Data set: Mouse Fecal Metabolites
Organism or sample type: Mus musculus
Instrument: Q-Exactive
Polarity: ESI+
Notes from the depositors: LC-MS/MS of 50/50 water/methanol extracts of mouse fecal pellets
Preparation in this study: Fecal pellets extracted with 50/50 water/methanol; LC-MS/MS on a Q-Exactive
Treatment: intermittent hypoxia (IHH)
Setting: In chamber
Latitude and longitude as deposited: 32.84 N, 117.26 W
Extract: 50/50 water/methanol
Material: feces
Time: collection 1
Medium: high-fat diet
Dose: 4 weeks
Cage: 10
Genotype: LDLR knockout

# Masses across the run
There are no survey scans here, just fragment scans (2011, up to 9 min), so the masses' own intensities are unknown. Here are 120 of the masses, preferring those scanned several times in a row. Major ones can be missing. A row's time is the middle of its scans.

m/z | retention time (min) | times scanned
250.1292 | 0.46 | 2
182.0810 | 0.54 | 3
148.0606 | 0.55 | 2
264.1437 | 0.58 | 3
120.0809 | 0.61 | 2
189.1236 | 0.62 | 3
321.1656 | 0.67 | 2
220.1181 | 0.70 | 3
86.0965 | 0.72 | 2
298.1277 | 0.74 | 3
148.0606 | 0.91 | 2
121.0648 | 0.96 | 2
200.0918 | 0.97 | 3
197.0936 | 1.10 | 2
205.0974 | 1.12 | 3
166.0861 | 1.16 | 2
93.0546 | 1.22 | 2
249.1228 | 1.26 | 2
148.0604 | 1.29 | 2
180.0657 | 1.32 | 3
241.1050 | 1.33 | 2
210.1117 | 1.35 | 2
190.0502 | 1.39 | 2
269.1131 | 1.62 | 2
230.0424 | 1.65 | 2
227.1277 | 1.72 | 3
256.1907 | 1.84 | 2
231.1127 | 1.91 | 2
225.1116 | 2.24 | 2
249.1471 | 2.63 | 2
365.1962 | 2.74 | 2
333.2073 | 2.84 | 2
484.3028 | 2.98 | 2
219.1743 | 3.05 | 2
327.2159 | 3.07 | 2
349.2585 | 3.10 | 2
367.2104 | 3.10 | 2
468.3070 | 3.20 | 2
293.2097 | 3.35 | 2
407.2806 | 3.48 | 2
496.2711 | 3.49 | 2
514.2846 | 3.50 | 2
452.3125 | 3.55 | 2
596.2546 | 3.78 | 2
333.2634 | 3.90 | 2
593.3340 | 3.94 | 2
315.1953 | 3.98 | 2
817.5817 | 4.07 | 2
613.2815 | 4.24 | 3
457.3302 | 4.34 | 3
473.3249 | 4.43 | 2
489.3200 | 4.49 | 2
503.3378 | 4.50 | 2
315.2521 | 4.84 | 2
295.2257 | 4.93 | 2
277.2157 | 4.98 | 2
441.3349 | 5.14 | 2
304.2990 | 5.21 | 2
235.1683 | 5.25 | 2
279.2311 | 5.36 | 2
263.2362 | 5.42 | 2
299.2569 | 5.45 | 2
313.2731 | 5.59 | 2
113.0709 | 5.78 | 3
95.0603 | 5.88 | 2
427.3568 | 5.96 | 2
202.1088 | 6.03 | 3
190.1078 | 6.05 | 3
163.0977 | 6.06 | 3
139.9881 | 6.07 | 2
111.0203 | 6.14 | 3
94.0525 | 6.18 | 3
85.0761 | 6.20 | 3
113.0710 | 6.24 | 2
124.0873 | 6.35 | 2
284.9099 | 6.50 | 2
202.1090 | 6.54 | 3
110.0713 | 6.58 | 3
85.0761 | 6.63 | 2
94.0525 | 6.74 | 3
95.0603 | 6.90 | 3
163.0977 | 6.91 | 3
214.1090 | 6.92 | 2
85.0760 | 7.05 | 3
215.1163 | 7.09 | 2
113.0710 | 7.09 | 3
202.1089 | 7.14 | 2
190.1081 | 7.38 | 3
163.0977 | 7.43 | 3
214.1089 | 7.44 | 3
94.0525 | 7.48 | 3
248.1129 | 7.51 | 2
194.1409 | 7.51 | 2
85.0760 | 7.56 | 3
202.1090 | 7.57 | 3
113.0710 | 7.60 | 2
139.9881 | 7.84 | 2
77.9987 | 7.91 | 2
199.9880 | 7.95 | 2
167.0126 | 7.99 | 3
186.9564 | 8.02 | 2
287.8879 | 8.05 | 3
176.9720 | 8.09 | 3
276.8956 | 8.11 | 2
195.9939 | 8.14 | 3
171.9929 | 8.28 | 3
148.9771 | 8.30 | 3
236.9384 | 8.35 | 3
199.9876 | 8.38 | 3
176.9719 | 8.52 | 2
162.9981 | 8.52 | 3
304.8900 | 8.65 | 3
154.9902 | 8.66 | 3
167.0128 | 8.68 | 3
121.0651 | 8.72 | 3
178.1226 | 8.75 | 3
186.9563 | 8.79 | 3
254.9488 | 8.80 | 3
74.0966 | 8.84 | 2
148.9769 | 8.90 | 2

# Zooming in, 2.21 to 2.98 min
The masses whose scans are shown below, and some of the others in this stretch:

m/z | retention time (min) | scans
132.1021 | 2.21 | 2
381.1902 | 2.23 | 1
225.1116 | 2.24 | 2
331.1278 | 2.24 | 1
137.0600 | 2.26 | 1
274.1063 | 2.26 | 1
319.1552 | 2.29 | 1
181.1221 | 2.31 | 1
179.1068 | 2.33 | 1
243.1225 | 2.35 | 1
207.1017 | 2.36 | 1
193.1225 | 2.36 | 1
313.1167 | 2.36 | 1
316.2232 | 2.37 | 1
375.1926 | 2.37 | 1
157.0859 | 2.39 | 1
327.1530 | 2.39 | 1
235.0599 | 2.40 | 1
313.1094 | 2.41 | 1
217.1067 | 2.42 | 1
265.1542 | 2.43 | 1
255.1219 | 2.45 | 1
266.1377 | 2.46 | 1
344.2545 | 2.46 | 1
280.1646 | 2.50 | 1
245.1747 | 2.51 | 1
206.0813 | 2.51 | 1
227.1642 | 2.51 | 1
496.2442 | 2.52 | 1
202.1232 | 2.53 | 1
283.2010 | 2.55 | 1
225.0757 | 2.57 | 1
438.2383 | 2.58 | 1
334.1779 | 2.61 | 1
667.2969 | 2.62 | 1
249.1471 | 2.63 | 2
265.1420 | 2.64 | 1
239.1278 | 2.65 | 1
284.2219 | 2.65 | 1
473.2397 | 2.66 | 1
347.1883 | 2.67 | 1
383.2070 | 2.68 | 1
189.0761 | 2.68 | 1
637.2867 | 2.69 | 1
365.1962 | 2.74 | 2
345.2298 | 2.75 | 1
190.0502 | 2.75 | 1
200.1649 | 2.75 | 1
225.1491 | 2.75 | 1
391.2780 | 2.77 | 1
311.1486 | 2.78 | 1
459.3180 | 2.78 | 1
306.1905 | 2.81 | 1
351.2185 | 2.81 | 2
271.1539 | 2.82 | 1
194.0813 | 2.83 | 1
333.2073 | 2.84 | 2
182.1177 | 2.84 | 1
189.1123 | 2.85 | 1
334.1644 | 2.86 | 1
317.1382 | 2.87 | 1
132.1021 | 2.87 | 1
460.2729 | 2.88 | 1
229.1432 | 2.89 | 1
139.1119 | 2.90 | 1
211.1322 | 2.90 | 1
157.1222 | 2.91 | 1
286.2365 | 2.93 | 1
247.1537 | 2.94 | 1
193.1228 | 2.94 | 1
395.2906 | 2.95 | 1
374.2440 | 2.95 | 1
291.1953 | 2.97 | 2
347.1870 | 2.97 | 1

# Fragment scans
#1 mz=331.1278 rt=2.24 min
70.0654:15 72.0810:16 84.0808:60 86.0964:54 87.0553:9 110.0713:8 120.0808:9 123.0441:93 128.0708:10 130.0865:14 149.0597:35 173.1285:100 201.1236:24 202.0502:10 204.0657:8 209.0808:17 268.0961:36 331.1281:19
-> Fragments with one fitting formula: 120.0808 C8H10N+, 87.0553 C3H7N2O+, 86.0964 C5H12N+, 84.0808 C5H10N+, 72.0810 C4H10N+, 70.0654 C4H8N+. Possible markers: 86.0964 (leucine or isoleucine immonium), 84.0808 (lysine or pipecolate immonium), 70.0654 (proline immonium). Candidate ion formulas, none certain: C17H19N2O5+ 0.42.

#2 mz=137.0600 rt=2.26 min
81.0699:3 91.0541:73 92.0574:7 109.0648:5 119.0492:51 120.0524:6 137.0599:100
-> [M+H]+ of Phenylacetic acid (C8H8O2); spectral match. c1ccccc1CC(=O)O.
Peaks:
- 137.0599 C8H9O2+ (precursor)
- 119.0492 C8H7O+ (loss of H2O)
- 109.0648 C7H9O+ (loss of CO)
- 91.0541 C7H7+ benzyl/tropylium
- 81.0699 C6H9+ (loss of C2O2)

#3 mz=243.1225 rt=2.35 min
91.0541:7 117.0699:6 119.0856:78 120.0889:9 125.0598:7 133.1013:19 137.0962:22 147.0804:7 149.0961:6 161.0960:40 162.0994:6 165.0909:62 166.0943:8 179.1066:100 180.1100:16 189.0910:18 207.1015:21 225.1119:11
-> The ion is C12H19O5+.
Peaks:
- 225.1119 C12H17O4+ (loss of H2O)
- 207.1015 C12H15O3+ (loss of 2 H2O)
- 189.0910 C12H13O2+ (loss of 3 H2O)
- 179.1066 C11H15O2+ (loss of CH2O2 + H2O)
- 165.0909 C10H13O2+ (loss of C2H6O3)
- 161.0960 C11H13O+
- 149.0961 C10H13O+ (loss of C2H6O4)
- 147.0804 C10H11O+
- 137.0962 C9H13O+
- 133.1013 C10H13+
- 125.0598 C7H9O2+
- 119.0856 C9H11+
- 117.0699 C9H9+
- 91.0541 C7H7+

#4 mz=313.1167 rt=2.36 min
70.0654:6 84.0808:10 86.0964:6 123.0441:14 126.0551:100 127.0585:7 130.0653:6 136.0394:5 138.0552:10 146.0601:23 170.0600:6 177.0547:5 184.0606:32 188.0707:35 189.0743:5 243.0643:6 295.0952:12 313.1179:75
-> C17H17N2O4+; most likely C17H16N2O4 as [M+H]+. No structure assigned.
Structure candidates for C17H16N2O4 [M+H]+, most likely first:
- Calipyridone C, Cc1cc(O)cc(=O)n1C(Cc1c[nH]c2ccccc12)C(=O)O (0.50)
- 2-(2,6-dihydroxyanilino)-3-(1H-indol-3-yl)propanoic acid, O=C(O)C(Cc1c[nH]c2ccccc12)Nc1c(O)cccc1O (0.03)
- none of these (0.47)
Peaks:
- 313.1179 C17H17N2O4+ (precursor)
- 243.0643 C14H11O4+ (loss of C3H6N2)
- 188.0707 C11H10NO2+
- 184.0606 C8H10NO4+
- 177.0547 C10H9O3+
- 170.0600 C11H8NO+
- 146.0601 C9H8NO+
- 138.0552 C7H8NO2+
- 136.0394 C7H6NO2+
- 130.0653 C9H8N+
- 126.0551 C6H8NO2+
- 123.0441 C7H7O2+
- 84.0808 C5H10N+
- 70.0654 C4H8N+

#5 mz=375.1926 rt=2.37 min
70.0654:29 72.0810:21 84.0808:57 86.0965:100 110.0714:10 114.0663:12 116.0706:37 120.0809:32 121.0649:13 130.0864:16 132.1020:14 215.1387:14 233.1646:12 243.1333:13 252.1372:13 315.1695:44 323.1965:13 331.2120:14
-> Precursor loses C2H4O2 to 315.1695. Fragments with one fitting formula: 120.0809 C8H10N+, 116.0706 C5H10NO2+, 86.0965 C5H12N+, 84.0808 C5H10N+, 72.0810 C4H10N+, 70.0654 C4H8N+. Possible markers: 120.0809 (phenylalanine immonium), 86.0965 (leucine or isoleucine immonium), 84.0808 (lysine or pipecolate immonium). Candidate ion formulas, none certain: C20H27N2O5+ 0.14.

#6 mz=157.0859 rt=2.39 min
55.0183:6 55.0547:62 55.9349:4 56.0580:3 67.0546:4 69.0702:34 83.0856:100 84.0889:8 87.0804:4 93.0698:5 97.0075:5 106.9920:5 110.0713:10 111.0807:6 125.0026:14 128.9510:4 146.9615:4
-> The ion is C8H13O3+.
Peaks:
- 111.0807 C7H11O+ (loss of CH2O2)
- 93.0698 C7H9+ (loss of CH2O2 + H2O)
- 83.0856 C6H11+ (loss of C2H2O3)
- 69.0702 C5H9+ (loss of C3H4O3)
- 55.0547 C4H7+
- 55.0183 C3H3O+

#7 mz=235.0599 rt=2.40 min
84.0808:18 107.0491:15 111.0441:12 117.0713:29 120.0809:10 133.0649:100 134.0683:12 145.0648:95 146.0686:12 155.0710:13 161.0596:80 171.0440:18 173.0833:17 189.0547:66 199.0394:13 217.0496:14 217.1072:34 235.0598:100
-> Formula only (level 4): C12H10O5, [M+H]+.
Peaks:
- 235.0598 C12H11O5+ (precursor)
- 217.0496 C12H9O4+ (loss of H2O)
- 199.0394 C12H7O3+ (loss of 2 H2O)
- 189.0547 C11H9O3+ (loss of CH2O2)
- 171.0440 C11H7O2+ (loss of CH2O2 + H2O)
- 161.0596 C10H9O2+ (loss of C2H2O3)
- 145.0648 C10H9O+ (loss of C2H2O4)
- 133.0649 C9H9O+
- 117.0713 C9H9+
- 111.0441 C6H7O2+
- 107.0491 C7H7O+

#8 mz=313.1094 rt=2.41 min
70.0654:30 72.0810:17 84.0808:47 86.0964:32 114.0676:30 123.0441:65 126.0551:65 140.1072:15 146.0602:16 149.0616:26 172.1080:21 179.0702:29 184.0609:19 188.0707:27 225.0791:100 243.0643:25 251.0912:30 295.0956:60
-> Fragments with one fitting formula: 86.0964 C5H12N+, 84.0808 C5H10N+, 72.0810 C4H10N+, 70.0654 C4H8N+. Possible markers: 86.0964 (leucine or isoleucine immonium), 84.0808 (lysine or pipecolate immonium), 70.0654 (proline immonium).

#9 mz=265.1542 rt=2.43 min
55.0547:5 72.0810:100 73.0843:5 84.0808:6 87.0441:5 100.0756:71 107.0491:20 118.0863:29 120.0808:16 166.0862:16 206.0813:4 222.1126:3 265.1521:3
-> C14H21N2O3+; most likely C14H20N2O3 as [M+H]+. No structure assigned. Class: Carboxylic acids and derivatives.
Structure candidates for C14H20N2O3 [M+H]+, most likely first:
- Valylphenylalanine, CC(C)C(N)C(=O)NC(Cc1ccccc1)C(=O)O (0.38)
- none of these (0.62)
Peaks:
- 265.1521 C14H21N2O3+ (precursor)
- 166.0862 C9H12NO2+ (loss of C5H9NO)
- 120.0808 C8H10N+
- 118.0863 C5H12NO2+
- 107.0491 C7H7O+
- 100.0756 C5H10NO+
- 87.0441 C4H7O2+
- 84.0808 C5H10N+
- 72.0810 C4H10N+
- 55.0547 C4H7+

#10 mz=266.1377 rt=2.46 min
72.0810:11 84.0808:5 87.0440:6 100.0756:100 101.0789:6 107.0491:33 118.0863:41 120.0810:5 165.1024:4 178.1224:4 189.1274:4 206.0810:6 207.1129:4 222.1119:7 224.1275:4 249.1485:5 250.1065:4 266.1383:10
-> The ion is C14H20NO4+.
Peaks:
- 266.1383 C14H20NO4+ (precursor)
- 250.1065 C13H16NO4+ (loss of CH4)
- 222.1119 C12H16NO3+ (loss of C2H4O)
- 206.0810 C11H12NO3+ (loss of C3H8O)
- 120.0810 C8H10N+
- 118.0863 C5H12NO2+
- 107.0491 C7H7O+
- 100.0756 C5H10NO+
- 87.0440 C4H7O2+
- 84.0808 C5H10N+
- 72.0810 C4H10N+

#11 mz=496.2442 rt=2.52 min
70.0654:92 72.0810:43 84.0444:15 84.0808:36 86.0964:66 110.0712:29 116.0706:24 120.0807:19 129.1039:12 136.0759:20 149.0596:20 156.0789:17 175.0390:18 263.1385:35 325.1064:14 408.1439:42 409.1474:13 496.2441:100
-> Tentative composition C27H34N3O6+.
Structure candidates for C27H33N3O6 [M+H]+, most likely first:
- COc1c2ccc(c1OC)Oc1cc(ccc1O)C=CC(=O)NCCCNCCCCNC(=O)C=C2 (0.09)
- COc1cc2cc(OC)c1C=CC(=O)NCCCCNCCCNC(=O)C=Cc1ccc(O)c(c1)O2 (0.05)
- COc1cc2ccc1Oc1cc(cc(OC)c1O)C=CC(=O)NCCCCNCCCNC(=O)C=C2 (in silico) (0.04)
- none of these (0.82)
Peaks:
- 496.2441 C27H34N3O6+ (precursor)
- 408.1439 C23H22NO6+ (loss of C4H12N2)
- 325.1064 C19H17O5+
- 263.1385 C14H19N2O3+
- 175.0390 C10H7O3+
- 149.0596 C9H9O2+
- 136.0759 C8H10NO+
- 120.0807 C8H10N+
- 116.0706 C5H10NO2+
- 110.0712 C5H8N3+
- 86.0964 C5H12N+
- 84.0808 C5H10N+
- 84.0444 C4H6NO+
- 72.0810 C4H10N+
- 70.0654 C4H8N+

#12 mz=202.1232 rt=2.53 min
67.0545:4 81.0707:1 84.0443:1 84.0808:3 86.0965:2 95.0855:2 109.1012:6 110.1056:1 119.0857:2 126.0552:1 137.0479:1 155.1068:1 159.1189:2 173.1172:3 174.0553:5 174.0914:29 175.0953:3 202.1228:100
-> The ion is C13H16NO+.
Peaks:
- 202.1228 C13H16NO+ (precursor)
- 174.0914 C11H12NO+ (loss of C2H4)
- 119.0857 C9H11+ (loss of C4H5NO)
- 109.1012 C8H13+ (loss of C5H3NO)
- 95.0855 C7H11+
- 86.0965 C5H12N+
- 84.0808 C5H10N+
- 84.0443 C4H6NO+
- 67.0545 C5H7+

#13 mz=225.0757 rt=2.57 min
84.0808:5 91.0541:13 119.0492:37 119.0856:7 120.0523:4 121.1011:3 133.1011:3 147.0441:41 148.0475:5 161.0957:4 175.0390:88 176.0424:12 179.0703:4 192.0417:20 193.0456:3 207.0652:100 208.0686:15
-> Sinapic acid, C11H12O5, [M+H]+, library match (level 2). SMILES COc1cc(C=CC(=O)O)cc(OC)c1O.
Peaks:
- 207.0652 C11H11O4+ (loss of H2O)
- 179.0703 C10H11O3+ (loss of CH2O2)
- 175.0390 C10H7O3+
- 147.0441 C9H7O2+ coumaroyl acylium
- 119.0492 C8H7O+
- 91.0541 C7H7+ benzyl/tropylium

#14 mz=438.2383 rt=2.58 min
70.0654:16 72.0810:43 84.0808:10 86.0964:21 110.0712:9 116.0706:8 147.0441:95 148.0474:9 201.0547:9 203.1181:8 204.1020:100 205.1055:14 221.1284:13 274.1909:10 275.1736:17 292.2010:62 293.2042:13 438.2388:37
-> Level 3: C25H31N3O4 | [M+H]+ | Dicoumaroyl Spermidine or isomer | C(CCNCCCCNC(=O)C=Cc1ccc(O)cc1)NC(=O)C=Cc1ccc(O)cc1. Belongs to Benzene and substituted derivatives.
Peaks:
- 438.2388 C25H32N3O4+ (precursor)
- 292.2010 C16H26N3O2+
- 275.1736 C16H23N2O2+
- 274.1909 C16H24N3O+
- 221.1284 C12H17N2O2+
- 204.1020 C12H14NO2+
- 203.1181 C12H15N2O+
- 147.0441 C9H7O2+
- 72.0810 C4H10N+

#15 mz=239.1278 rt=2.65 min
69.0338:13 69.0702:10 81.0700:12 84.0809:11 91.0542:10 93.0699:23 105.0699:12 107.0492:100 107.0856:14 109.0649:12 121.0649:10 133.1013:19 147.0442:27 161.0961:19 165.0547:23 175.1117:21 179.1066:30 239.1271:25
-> C13H19O4+ fits the precursor's mass; [M+H]+ of C13H18O4. Structure not assigned.
Peaks:
- 239.1271 C13H19O4+ (precursor)
- 179.1066 C11H15O2+ (loss of C2H4O2)
- 175.1117 C12H15O+ (loss of CH2O2 + H2O)
- 165.0547 C9H9O3+ (loss of C4H10O)
- 161.0961 C11H13O+ (loss of C2H6O3)
- 133.1013 C10H13+
- 121.0649 C8H9O+
- 109.0649 C7H9O+
- 107.0856 C8H11+
- 107.0492 C7H7O+
- 105.0699 C8H9+
- 93.0699 C7H9+
- 91.0542 C7H7+
- 81.0700 C6H9+
- 69.0702 C5H9+
- 69.0338 C4H5O+

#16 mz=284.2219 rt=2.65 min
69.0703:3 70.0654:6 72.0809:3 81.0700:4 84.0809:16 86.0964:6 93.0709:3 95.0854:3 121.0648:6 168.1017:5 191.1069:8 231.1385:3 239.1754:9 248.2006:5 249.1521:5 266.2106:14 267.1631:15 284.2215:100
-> C16H30NO3+; most likely C16H29NO3 as [M+H]+. No structure assigned.
Peaks:
- 284.2215 C16H30NO3+ (precursor)
- 266.2106 C16H28NO2+ (loss of H2O)
- 248.2006 C16H26NO+ (loss of 2 H2O)
- 168.1017 C9H14NO2+
- 121.0648 C8H9O+
- 95.0854 C7H11+
- 93.0709 C7H9+
- 86.0964 C5H12N+
- 84.0809 C5H10N+
- 81.0700 C6H9+
- 72.0809 C4H10N+
- 70.0654 C4H8N+
- 69.0703 C5H9+

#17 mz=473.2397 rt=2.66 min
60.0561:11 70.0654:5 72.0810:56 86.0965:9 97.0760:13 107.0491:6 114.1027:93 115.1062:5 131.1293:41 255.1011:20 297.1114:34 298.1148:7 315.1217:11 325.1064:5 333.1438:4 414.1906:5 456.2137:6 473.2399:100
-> C24H33N4O6+; most likely C24H32N4O6 as [M+H]+. No structure assigned.
Peaks:
- 473.2399 C24H33N4O6+ (precursor)
- 456.2137 C24H30N3O6+ (loss of NH3)
- 414.1906 C23H28NO6+ (loss of CH5N3)
- 333.1438 C17H21N2O5+
- 325.1064 C19H17O5+
- 315.1217 C18H19O5+
- 297.1114 C18H17O4+
- 255.1011 C16H15O3+
- 131.1293 C5H15N4+
- 114.1027 C5H12N3+
- 107.0491 C7H7O+
- 97.0760 C5H9N2+
- 86.0965 C5H12N+
- 72.0810 C4H10N+
- 70.0654 C4H8N+

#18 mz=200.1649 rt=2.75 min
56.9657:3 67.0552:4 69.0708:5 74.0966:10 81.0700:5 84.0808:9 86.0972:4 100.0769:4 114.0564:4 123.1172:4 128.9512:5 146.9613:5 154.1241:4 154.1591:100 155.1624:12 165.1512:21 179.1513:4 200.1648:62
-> C11H22NO2+; most likely C11H21NO2 as [M+H]+. No structure assigned. Class: Carboxylic acids and derivatives.
Peaks:
- 200.1648 C11H22NO2+ (precursor)
- 154.1591 C10H20N+ (loss of CH2O2)
- 123.1172 C9H15+ (loss of C2H7NO2)
- 100.0769 C5H10NO+
- 84.0808 C5H10N+
- 81.0700 C6H9+
- 74.0966 C4H12N+
- 69.0708 C5H9+

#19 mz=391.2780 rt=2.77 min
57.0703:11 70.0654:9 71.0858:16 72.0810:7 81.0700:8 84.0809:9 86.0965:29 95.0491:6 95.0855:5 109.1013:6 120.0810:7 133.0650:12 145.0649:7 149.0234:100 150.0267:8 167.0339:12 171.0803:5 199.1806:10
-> Fragments with one fitting formula: 120.0810 C8H10N+, 109.1013 C8H13+, 95.0855 C7H11+, 86.0965 C5H12N+, 84.0809 C5H10N+, 81.0700 C6H9+, 72.0810 C4H10N+, 71.0858 C5H11+, 70.0654 C4H8N+, 57.0703 C4H9+. Possible markers: 86.0965 (leucine or isoleucine immonium).

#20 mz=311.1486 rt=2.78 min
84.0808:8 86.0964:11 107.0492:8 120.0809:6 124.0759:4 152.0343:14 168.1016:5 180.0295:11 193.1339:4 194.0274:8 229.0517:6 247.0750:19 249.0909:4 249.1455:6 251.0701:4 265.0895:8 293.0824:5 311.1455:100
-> Fragments with one fitting formula: 120.0809 C8H10N+, 86.0964 C5H12N+, 84.0808 C5H10N+. Possible markers: 120.0809 (phenylalanine immonium), 86.0964 (leucine or isoleucine immonium), 84.0808 (lysine or pipecolate immonium).

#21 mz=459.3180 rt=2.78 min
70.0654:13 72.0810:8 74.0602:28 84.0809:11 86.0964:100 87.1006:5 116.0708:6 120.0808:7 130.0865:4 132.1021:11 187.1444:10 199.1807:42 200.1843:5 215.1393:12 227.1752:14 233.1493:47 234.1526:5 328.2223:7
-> C22H43N4O6+; most likely C22H42N4O6 as [M+H]+. No structure assigned. Class: Polypeptides.
Peaks:
- 328.2223 C16H30N3O4+
- 233.1493 C10H21N2O4+
- 227.1752 C12H23N2O2+
- 215.1393 C10H19N2O3+
- 199.1807 C11H23N2O+
- 187.1444 C9H19N2O2+
- 132.1021 C6H14NO2+
- 120.0808 C8H10N+
- 116.0708 C5H10NO2+
- 86.0964 C5H12N+
- 84.0809 C5H10N+
- 74.0602 C3H8NO+
- 72.0810 C4H10N+
- 70.0654 C4H8N+

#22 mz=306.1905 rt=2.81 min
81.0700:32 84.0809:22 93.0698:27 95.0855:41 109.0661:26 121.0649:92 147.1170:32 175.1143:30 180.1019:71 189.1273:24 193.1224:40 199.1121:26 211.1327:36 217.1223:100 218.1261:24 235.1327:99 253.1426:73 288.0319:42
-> The ion is C14H28NO6+.
Peaks:
- 253.1426 C14H21O4+ (loss of 2 H2O + NH3)
- 235.1327 C14H19O3+
- 217.1223 C14H17O2+
- 211.1327 C12H19O3+
- 193.1224 C12H17O2+
- 189.1273 C13H17O+
- 147.1170 C11H15+
- 121.0649 C8H9O+
- 109.0661 C7H9O+
- 95.0855 C7H11+
- 93.0698 C7H9+
- 81.0700 C6H9+

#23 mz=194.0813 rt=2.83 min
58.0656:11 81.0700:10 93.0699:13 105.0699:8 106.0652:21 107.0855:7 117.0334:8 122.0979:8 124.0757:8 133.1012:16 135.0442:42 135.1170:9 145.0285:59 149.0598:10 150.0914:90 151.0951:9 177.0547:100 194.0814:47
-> The ion is C10H12NO3+.
Peaks:
- 194.0814 C10H12NO3+ (precursor)
- 177.0547 C10H9O3+ (loss of NH3)
- 150.0914 C9H12NO+ (loss of CO2)
- 149.0598 C9H9O2+ (loss of CH3NO)
- 145.0285 C9H5O2+
- 135.0442 C8H7O2+ (loss of C2H5NO)
- 124.0757 C7H10NO+ (loss of C3H2O2)
- 117.0334 C8H5O+ (loss of C2H7NO2)
- 107.0855 C8H11+ (loss of C2HNO3)
- 106.0652 C7H8N+ (loss of C3H4O3)
- 105.0699 C8H9+ (loss of C2H3NO3)
- 93.0699 C7H9+
- 81.0700 C6H9+
- 58.0656 C3H8N+

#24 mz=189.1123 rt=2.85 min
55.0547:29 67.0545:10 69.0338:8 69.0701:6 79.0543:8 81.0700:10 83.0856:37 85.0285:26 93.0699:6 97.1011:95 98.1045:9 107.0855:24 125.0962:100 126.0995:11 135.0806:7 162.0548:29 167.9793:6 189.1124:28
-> C9H17O4+; most likely C9H16O4 as [M+H]+. No structure assigned. Class: Fatty Acyls.
Structure candidates for C9H16O4 [M+H]+, most likely first:
- Azelaic acid, O=C(O)CCCCCCCC(=O)O (0.50)
- 3-ethylheptanedioic acid, CCC(CCCC(=O)O)CC(=O)O (0.03)
- 3,4-dimethylheptanedioic acid, CC(CCC(=O)O)C(C)CC(=O)O (0.03)
- none of these (0.44)
Peaks:
- 189.1124 C9H17O4+ (precursor)
- 135.0806 C9H11O+ (loss of 3 H2O)
- 125.0962 C8H13O+ (loss of CH2O2 + H2O)
- 107.0855 C8H11+
- 97.1011 C7H13+ (loss of C2H4O4)
- 93.0699 C7H9+
- 85.0285 C4H5O2+
- 83.0856 C6H11+
- 81.0700 C6H9+
- 79.0543 C6H7+
- 69.0701 C5H9+
- 69.0338 C4H5O+
- 67.0545 C5H7+
- 55.0547 C4H7+

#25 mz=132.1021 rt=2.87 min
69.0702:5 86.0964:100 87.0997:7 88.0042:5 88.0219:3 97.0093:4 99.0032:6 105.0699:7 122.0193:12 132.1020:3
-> C6H14NO2+; most likely C6H13NO2 as [M+H]+. No structure assigned.
Structure candidates for C6H13NO2 [M+H]+, most likely first:
- Leucine, CC(C)CC(N)C(=O)O (0.15)
- Isoleucine, CCC(C)C(N)C(=O)O (0.04)
- Norleucine, CCCCC(N)C(=O)O (0.04)
- none of these (0.77)
Peaks:
- 132.1020 C6H14NO2+ (precursor)
- 86.0964 C5H12N+ (loss of CH2O2)
- 69.0702 C5H9+ (loss of CH5NO2)

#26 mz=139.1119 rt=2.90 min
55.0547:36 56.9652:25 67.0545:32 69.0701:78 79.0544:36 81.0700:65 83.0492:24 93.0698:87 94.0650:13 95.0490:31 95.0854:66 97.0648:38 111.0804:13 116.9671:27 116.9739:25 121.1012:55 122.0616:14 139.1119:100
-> The ion is C9H15O+.
Peaks:
- 139.1119 C9H15O+ (precursor)
- 111.0804 C7H11O+ (loss of C2H4)
- 97.0648 C6H9O+ (loss of C3H6)
- 95.0854 C7H11+ (loss of C2H4O)
- 95.0490 C6H7O+ (loss of C3H8)
- 93.0698 C7H9+ (loss of C2H6O)
- 83.0492 C5H7O+ (loss of C4H8)
- 81.0700 C6H9+ (loss of C3H6O)
- 79.0544 C6H7+ (loss of C3H8O)
- 69.0701 C5H9+ (loss of C4H6O)
- 67.0545 C5H7+ (loss of C4H8O)
- 55.0547 C4H7+ (loss of C5H8O)

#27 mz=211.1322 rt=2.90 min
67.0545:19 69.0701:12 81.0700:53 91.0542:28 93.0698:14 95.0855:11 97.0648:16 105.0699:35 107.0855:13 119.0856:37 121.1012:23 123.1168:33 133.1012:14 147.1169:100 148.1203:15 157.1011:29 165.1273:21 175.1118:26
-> The ion is C12H19O3+. Possibly formed in the source.
Peaks:
- 175.1118 C12H15O+ (loss of 2 H2O)
- 165.1273 C11H17O+ (loss of CH2O2)
- 157.1011 C12H13+ (loss of 3 H2O)
- 147.1169 C11H15+ (loss of CH2O2 + H2O)
- 133.1012 C10H13+ (loss of C2H6O3)
- 123.1168 C9H15+ (loss of C3H4O3)
- 119.0856 C9H11+ (loss of C3H8O3)
- 107.0855 C8H11+
- 105.0699 C8H9+
- 97.0648 C6H9O+
- 95.0855 C7H11+
- 93.0698 C7H9+
- 91.0542 C7H7+
- 81.0700 C6H9+
- 69.0701 C5H9+
- 67.0545 C5H7+

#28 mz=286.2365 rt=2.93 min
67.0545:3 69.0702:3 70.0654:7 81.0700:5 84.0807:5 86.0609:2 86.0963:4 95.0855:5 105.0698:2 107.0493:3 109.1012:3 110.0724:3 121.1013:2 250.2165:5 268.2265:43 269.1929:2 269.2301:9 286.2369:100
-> C16H32NO3+; most likely C16H31NO3 as [M+H]+. No structure assigned.
Structure candidates for C16H31NO3 [M+H]+, most likely first:
- CC1NC(CCCCCCCCCC(=O)O)CCC1O (in silico) (0.13)
- none of these (0.87)
Peaks:
- 286.2369 C16H32NO3+ (precursor)
- 268.2265 C16H30NO2+ (loss of H2O)
- 250.2165 C16H28NO+ (loss of 2 H2O)
- 109.1012 C8H13+
- 107.0493 C7H7O+
- 105.0698 C8H9+
- 95.0855 C7H11+
- 86.0963 C5H12N+
- 86.0609 C4H8NO+
- 84.0807 C5H10N+
- 81.0700 C6H9+
- 70.0654 C4H8N+
- 69.0702 C5H9+
- 67.0545 C5H7+

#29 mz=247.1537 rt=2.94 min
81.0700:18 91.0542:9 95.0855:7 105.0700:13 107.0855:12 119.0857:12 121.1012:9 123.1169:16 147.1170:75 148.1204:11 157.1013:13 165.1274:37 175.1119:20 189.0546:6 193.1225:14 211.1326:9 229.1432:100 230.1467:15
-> C12H23O5+; most likely C12H22O5 as [M+H]+. No structure assigned.
Peaks:
- 229.1432 C12H21O4+ (loss of H2O)
- 211.1326 C12H19O3+ (loss of 2 H2O)
- 193.1225 C12H17O2+ (loss of 3 H2O)
- 175.1119 C12H15O+
- 165.1274 C11H17O+
- 157.1013 C12H13+
- 147.1170 C11H15+
- 123.1169 C9H15+
- 119.0857 C9H11+
- 107.0855 C8H11+
- 105.0700 C8H9+
- 95.0855 C7H11+
- 91.0542 C7H7+
- 81.0700 C6H9+

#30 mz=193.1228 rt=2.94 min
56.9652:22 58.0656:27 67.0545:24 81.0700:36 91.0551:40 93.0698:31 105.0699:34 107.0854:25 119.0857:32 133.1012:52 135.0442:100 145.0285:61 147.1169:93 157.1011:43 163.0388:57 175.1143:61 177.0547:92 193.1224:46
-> The ion is C12H17O2+. Possibly formed in the source.
Peaks:
- 193.1224 C12H17O2+ (precursor)
- 157.1011 C12H13+ (loss of 2 H2O)
- 147.1169 C11H15+ (loss of CH2O2)
- 135.0442 C8H7O2+ (loss of C4H10)
- 133.1012 C10H13+ (loss of C2H4O2)
- 119.0857 C9H11+ (loss of C3H6O2)
- 107.0854 C8H11+ (loss of C4H6O2)
- 105.0699 C8H9+ (loss of C4H8O2)
- 93.0698 C7H9+
- 91.0551 C7H7+
- 81.0700 C6H9+
- 67.0545 C5H7+

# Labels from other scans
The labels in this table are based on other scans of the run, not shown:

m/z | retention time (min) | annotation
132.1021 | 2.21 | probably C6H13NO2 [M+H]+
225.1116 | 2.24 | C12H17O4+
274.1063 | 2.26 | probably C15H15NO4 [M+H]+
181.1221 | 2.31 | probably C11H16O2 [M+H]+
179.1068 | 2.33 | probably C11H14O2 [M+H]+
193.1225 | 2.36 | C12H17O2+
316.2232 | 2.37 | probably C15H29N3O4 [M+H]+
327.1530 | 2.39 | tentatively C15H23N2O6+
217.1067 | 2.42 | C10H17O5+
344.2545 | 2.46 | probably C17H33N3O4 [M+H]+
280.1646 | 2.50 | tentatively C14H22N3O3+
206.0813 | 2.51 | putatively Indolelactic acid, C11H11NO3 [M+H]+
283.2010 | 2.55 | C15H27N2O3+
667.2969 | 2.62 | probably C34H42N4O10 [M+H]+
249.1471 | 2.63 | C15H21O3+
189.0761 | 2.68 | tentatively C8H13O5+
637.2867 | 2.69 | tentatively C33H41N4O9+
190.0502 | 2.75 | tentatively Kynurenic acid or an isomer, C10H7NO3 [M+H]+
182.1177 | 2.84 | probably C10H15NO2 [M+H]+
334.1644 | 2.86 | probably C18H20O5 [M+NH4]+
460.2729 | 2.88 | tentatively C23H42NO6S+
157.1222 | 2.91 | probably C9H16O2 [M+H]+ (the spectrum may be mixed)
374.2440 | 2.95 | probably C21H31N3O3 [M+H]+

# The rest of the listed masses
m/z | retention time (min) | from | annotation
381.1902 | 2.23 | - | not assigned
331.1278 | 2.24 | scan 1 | not assigned
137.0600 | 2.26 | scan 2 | putatively Phenylacetic acid, C8H8O2 [M+H]+
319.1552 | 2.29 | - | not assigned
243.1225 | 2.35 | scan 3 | C12H19O5+
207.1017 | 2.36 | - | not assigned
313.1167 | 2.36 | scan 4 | probably C17H16N2O4 [M+H]+
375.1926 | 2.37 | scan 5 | not assigned
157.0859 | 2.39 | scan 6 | C8H13O3+
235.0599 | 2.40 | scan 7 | probably C12H10O5 [M+H]+
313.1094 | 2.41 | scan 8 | not assigned
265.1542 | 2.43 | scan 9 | probably C14H20N2O3 [M+H]+
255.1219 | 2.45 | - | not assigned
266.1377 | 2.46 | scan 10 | C14H20NO4+
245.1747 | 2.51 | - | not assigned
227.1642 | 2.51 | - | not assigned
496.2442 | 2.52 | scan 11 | tentatively C27H34N3O6+
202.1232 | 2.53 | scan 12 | C13H16NO+
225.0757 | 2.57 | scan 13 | putatively Sinapic acid, C11H12O5 [M+H]+
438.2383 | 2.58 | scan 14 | tentatively Dicoumaroyl Spermidine or an isomer, C25H31N3O4 [M+H]+
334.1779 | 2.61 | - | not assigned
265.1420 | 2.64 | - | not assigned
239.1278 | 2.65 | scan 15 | probably C13H18O4 [M+H]+
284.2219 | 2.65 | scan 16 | probably C16H29NO3 [M+H]+
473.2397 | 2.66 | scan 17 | probably C24H32N4O6 [M+H]+
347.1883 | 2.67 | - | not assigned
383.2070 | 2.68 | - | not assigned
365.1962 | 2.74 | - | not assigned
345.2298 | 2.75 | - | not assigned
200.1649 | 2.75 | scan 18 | probably C11H21NO2 [M+H]+
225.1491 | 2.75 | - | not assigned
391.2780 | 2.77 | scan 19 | not assigned
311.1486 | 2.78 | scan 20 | not assigned
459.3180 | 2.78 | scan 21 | probably C22H42N4O6 [M+H]+
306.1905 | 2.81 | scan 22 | C14H28NO6+
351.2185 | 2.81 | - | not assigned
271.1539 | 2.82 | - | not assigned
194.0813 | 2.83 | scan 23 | C10H12NO3+
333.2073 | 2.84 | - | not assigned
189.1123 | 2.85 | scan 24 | probably C9H16O4 [M+H]+
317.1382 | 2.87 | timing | probably [M+H]+ of the molecule that gives 334.1644 (C18H20O5)
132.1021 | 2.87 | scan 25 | probably C6H13NO2 [M+H]+
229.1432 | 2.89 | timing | probably [M+H-H2O]+ of the molecule that gives 247.1537 (C12H22O5)
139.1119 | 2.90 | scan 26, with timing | probably [M+H-H2O]+ of the molecule that gives 157.1222 (C9H16O2)
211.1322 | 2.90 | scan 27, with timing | probably [M+H-2H2O]+ of the molecule that gives 247.1537 (C12H22O5)
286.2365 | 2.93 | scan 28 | probably C16H31NO3 [M+H]+
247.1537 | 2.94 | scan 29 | probably C12H22O5 [M+H]+
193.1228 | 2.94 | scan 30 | C12H17O2+
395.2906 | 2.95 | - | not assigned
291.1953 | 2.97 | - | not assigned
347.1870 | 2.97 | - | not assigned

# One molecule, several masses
- At 2.86 min, 2 masses probably come from one molecule, C18H20O5: 334.1644 [M+NH4]+ and 317.1382 [M+H]+.
- At 2.91 min, 2 masses probably come from one molecule, C9H16O2: 157.1222 [M+H]+ and 139.1119 [M+H-H2O]+.
- At 2.94 min, 3 masses probably come from one molecule, C12H22O5: 247.1537 [M+H]+, 229.1432 [M+H-H2O]+ and 211.1322 [M+H-2H2O]+.